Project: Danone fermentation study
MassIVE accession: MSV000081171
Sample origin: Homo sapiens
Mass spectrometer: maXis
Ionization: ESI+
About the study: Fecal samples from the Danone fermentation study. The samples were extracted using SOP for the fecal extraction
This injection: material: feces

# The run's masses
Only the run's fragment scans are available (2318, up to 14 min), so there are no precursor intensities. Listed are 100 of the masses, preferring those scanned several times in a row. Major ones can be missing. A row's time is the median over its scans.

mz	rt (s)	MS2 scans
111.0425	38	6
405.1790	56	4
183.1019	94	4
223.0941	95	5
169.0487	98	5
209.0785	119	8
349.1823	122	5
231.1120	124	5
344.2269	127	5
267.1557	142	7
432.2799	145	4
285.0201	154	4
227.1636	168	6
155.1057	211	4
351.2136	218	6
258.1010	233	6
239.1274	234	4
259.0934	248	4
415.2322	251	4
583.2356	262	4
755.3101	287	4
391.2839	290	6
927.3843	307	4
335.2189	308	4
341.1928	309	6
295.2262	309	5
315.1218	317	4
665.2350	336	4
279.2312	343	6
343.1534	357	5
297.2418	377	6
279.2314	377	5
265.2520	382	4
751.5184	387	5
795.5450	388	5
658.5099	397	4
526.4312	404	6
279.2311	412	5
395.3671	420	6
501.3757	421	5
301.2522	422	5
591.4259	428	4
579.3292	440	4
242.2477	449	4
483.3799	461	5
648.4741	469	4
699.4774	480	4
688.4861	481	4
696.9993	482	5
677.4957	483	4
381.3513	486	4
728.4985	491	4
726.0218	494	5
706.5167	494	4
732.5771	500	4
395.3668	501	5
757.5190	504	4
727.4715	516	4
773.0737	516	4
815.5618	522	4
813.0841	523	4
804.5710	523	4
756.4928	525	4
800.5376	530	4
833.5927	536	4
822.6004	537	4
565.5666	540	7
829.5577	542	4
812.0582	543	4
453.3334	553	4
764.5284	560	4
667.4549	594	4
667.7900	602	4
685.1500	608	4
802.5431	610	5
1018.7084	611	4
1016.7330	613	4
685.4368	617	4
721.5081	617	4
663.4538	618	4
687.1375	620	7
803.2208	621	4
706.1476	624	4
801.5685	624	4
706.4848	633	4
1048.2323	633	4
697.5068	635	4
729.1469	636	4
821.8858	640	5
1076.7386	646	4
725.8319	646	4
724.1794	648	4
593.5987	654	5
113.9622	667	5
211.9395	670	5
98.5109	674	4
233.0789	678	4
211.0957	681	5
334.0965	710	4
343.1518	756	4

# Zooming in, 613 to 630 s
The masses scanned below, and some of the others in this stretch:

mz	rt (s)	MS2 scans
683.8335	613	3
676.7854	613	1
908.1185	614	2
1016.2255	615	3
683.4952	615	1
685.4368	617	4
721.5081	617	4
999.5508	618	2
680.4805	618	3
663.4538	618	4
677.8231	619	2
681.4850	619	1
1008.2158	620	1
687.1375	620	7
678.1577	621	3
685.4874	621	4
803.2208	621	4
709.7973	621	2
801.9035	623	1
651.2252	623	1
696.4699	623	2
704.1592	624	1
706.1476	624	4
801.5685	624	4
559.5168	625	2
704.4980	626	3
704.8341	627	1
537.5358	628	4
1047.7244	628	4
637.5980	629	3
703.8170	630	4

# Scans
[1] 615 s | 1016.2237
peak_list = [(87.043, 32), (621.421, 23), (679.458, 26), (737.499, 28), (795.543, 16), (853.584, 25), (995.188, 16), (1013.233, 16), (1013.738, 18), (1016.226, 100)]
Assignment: No formula scored well. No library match.

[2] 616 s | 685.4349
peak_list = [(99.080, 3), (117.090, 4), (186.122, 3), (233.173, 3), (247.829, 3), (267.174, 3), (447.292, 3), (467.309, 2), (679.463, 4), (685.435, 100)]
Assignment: Ion formula probably C42H63NaO4P+. Another ion of the same compound would help confirm this.

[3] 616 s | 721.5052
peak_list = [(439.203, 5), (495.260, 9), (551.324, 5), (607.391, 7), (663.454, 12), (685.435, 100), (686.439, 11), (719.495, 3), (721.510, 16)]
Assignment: Ion formula probably C44H70N2O4P+. Another ion of the same compound would help confirm this. Much of the strong signal is not assigned to this ion.

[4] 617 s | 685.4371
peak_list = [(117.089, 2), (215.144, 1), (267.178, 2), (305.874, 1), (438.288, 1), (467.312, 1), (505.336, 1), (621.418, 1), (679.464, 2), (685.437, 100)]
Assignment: Ion formula probably C42H63NaO4P+. Another ion of the same compound would help confirm this.

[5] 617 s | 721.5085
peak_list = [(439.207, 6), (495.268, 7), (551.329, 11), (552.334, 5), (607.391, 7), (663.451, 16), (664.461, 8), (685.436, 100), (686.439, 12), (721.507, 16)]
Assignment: Ion formula probably C44H70N2O4P+. Another ion of the same compound would help confirm this. Much of the strong signal is not assigned to this ion.

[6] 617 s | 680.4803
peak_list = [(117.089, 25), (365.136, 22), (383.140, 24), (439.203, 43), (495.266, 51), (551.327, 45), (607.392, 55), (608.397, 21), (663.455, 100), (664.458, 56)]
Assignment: [M+NH4]+ of C42H63O4P, probably Tris(2,4-di-tert-butylphenyl)phosphate, CC(C)(C)c1ccc(OP(=O)(Oc2ccc(C(C)(C)C)cc2C(C)(C)C)Oc2ccc(C(C)(C)C)cc2C(C)(C)C)c(C(C)(C)C)c1. Confidence 0.79.
Ranked candidates for C42H63O4P [M+NH4]+:
Tris(2,4-di-tert-butylphenyl)phosphate, CC(C)(C)c1ccc(OP(=O)(Oc2ccc(C(C)(C)C)cc2C(C)(C)C)Oc2ccc(C(C)(C)C)cc2C(C)(C)C)c(C(C)(C)C)c1 (0.79)
something else (0.21)
Fragment ions:
664.458 = C42H65O4P+•
663.455 = C42H64O4P+ loss of NH3
607.392 = C38H56O4P+ loss of C4H11N
551.327 = C34H48O4P+
495.266 = C30H40O4P+
439.203 = C26H32O4P+
383.140 = C22H24O4P+

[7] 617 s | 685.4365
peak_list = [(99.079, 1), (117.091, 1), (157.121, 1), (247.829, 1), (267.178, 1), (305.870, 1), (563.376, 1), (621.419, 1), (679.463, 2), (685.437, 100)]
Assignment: Comes out with scan 6, and the two masses fit one molecule, C42H63O4P, as [M+NH4]+ there and [M+Na]+ here. That would make the ion C42H63NaO4P+.

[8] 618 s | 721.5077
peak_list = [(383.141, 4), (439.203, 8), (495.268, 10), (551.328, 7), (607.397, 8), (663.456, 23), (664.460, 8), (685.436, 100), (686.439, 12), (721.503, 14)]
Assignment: Ion formula probably C44H70N2O4P+. Another ion of the same compound would help confirm this. Much of the strong signal is not assigned to this ion.

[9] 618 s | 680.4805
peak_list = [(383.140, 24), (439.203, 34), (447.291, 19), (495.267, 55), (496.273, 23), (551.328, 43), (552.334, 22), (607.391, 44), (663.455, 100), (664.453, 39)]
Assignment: [M+NH4]+ of C42H63O4P, probably Tris(2,4-di-tert-butylphenyl)phosphate, CC(C)(C)c1ccc(OP(=O)(Oc2ccc(C(C)(C)C)cc2C(C)(C)C)Oc2ccc(C(C)(C)C)cc2C(C)(C)C)c(C(C)(C)C)c1. Confidence 0.80. Class: Organic phosphoric acids and derivatives.
Ranked candidates for C42H63O4P [M+NH4]+:
Tris(2,4-di-tert-butylphenyl)phosphate, CC(C)(C)c1ccc(OP(=O)(Oc2ccc(C(C)(C)C)cc2C(C)(C)C)Oc2ccc(C(C)(C)C)cc2C(C)(C)C)c(C(C)(C)C)c1 (0.80)
something else (0.20)
Fragment ions:
663.455 = C42H64O4P+ loss of NH3
607.391 = C38H56O4P+ loss of C4H11N
552.334 = C34H49O4P+•
551.328 = C34H48O4P+
495.267 = C30H40O4P+
439.203 = C26H32O4P+
383.140 = C22H24O4P+

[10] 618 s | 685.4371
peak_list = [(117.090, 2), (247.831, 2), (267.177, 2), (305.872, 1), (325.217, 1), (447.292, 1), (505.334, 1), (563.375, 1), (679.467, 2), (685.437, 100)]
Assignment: Appears at about the same time as scan 6, and the two masses fit one molecule, C42H63O4P, as [M+NH4]+ there and [M+Na]+ here. So this ion is probably C42H63NaO4P+.

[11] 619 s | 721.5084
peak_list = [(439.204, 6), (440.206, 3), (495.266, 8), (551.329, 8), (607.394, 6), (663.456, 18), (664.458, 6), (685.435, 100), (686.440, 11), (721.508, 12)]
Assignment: Ion formula probably C44H70N2O4P+. Another ion of the same compound would help confirm this. Much of the strong signal is not assigned to this ion.

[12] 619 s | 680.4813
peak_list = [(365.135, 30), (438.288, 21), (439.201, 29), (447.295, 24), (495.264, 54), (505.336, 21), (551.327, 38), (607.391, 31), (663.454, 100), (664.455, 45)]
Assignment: [M+NH4]+ of C42H63O4P, probably Tris(2,4-di-tert-butylphenyl)phosphate, CC(C)(C)c1ccc(OP(=O)(Oc2ccc(C(C)(C)C)cc2C(C)(C)C)Oc2ccc(C(C)(C)C)cc2C(C)(C)C)c(C(C)(C)C)c1. This scan alone may not settle the call. Confidence 0.74.
Ranked candidates for C42H63O4P [M+NH4]+:
Tris(2,4-di-tert-butylphenyl)phosphate, CC(C)(C)c1ccc(OP(=O)(Oc2ccc(C(C)(C)C)cc2C(C)(C)C)Oc2ccc(C(C)(C)C)cc2C(C)(C)C)c(C(C)(C)C)c1 (0.74)
something else (0.26)
Fragment ions:
663.454 = C42H64O4P+ loss of NH3
607.391 = C38H56O4P+ loss of C4H11N
551.327 = C34H48O4P+
495.264 = C30H40O4P+
439.201 = C26H32O4P+
438.288 = C25H43O4P+•

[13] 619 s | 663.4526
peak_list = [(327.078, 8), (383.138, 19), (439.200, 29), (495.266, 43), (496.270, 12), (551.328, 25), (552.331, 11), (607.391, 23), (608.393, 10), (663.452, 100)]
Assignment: Appears at about the same time as scan 6, and together they fit one molecule, C42H63O4P, as [M+NH4]+ there and [M+H]+ here. [M+H]+ of C42H63O4P, probably Tris(2,4-di-tert-butylphenyl)phosphate, CC(C)(C)c1ccc(OP(=O)(Oc2ccc(C(C)(C)C)cc2C(C)(C)C)Oc2ccc(C(C)(C)C)cc2C(C)(C)C)c(C(C)(C)C)c1.

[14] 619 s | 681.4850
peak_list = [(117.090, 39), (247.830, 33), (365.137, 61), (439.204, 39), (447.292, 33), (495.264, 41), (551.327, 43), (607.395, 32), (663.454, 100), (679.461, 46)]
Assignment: Ion formula probably C42H67NO4P+. What was isolated is the M+1 isotope of that ion.

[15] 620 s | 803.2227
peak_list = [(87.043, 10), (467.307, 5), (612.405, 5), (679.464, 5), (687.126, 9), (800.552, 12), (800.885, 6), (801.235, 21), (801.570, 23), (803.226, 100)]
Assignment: By mass alone: 87.043 C4H7O2+. No formula scored well. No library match.

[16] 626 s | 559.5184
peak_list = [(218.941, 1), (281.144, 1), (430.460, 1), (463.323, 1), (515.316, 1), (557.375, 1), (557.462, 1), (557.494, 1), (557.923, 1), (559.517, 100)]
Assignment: The ion is C34H68N2NaO2+. Another ion of the same compound would help confirm this.

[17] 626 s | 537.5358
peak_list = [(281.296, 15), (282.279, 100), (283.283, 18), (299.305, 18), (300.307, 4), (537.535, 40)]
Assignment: [M+H]+ of C34H68N2O2; a weak lead is N-[2-(hexadecanoylamino)ethyl]hexadecanamide, CCCCCCCCCCCCCCCC(=O)NCCNC(=O)CCCCCCCCCCCCCCC or something close to it. Confidence 0.68. Class: Fatty Acyls.
Fragment ions:
537.535 = precursor
299.305 = C18H39N2O+
282.279 = C18H36NO+
281.296 = C18H37N2+

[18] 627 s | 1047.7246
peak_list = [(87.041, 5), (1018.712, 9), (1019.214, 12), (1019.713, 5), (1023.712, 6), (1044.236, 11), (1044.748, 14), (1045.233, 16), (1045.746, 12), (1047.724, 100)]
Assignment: No formula scored well. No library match.

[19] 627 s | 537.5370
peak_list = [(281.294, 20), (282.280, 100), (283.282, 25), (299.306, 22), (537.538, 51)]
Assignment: [M+H]+ of C34H68N2O2; a weak lead is N-[2-(hexadecanoylamino)ethyl]hexadecanamide, CCCCCCCCCCCCCCCC(=O)NCCNC(=O)CCCCCCCCCCCCCCC or something close to it. Confidence 0.68. Class: Fatty Acyls.
Fragment ions:
537.538 = precursor
299.306 = C18H39N2O+
282.280 = C18H36NO+
281.294 = C18H37N2+

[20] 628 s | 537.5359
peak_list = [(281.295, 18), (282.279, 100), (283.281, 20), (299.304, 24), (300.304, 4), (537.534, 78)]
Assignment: [M+H]+ of C34H68N2O2; a weak lead is N-[2-(hexadecanoylamino)ethyl]hexadecanamide, CCCCCCCCCCCCCCCC(=O)NCCNC(=O)CCCCCCCCCCCCCCC or something close to it. Confidence 0.68. Class: Fatty Acyls.
Fragment ions:
537.534 = precursor
299.304 = C18H39N2O+
282.279 = C18H36NO+
281.295 = C18H37N2+

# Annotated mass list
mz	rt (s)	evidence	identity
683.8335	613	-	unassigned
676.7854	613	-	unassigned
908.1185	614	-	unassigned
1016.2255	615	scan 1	unassigned
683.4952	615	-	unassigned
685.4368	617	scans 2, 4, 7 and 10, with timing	probably [M+Na]+ of the molecule that gives 663.4538 (likely Tris(2,4-di-tert-butylphenyl)phosphate), usually a lab contaminant
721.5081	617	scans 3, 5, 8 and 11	tentatively C44H70N2O4P+ (the spectrum may be mixed)
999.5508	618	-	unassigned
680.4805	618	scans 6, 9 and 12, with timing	probably [M+NH4]+ of the molecule that gives 663.4538 (likely Tris(2,4-di-tert-butylphenyl)phosphate), usually a lab contaminant
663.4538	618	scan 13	likely Tris(2,4-di-tert-butylphenyl)phosphate, C42H63O4P [M+H]+, usually a lab contaminant
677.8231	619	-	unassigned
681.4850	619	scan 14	perhaps an isotope peak of C42H67NO4P+
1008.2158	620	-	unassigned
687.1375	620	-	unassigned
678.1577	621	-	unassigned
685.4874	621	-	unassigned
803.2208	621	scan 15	unassigned
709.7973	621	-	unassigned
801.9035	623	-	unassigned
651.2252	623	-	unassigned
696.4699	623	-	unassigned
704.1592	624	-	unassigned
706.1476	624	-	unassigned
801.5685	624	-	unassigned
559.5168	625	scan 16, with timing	probably [M+Na]+ of the molecule that gives 537.5358 (tentatively N-[2-(hexadecanoylamino)ethyl]hexadecanamide or an isomer), usually a lab contaminant
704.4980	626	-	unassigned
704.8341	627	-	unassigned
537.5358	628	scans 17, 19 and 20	tentatively N-[2-(hexadecanoylamino)ethyl]hexadecanamide or an isomer, C34H68N2O2 [M+H]+, usually a lab contaminant
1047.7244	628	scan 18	unassigned
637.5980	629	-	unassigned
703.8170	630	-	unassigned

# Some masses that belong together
- At 618 s, 3 masses probably come from one molecule, likely Tris(2,4-di-tert-butylphenyl)phosphate (C42H63O4P), usually a lab contaminant: 663.4538 [M+H]+, 685.4368 [M+Na]+ and 680.4805 [M+NH4]+.
- At 628 s, 2 masses probably come from one molecule, tentatively N-[2-(hexadecanoylamino)ethyl]hexadecanamide or an isomer (C34H68N2O2), usually a lab contaminant: 537.5358 [M+H]+ and 559.5168 [M+Na]+.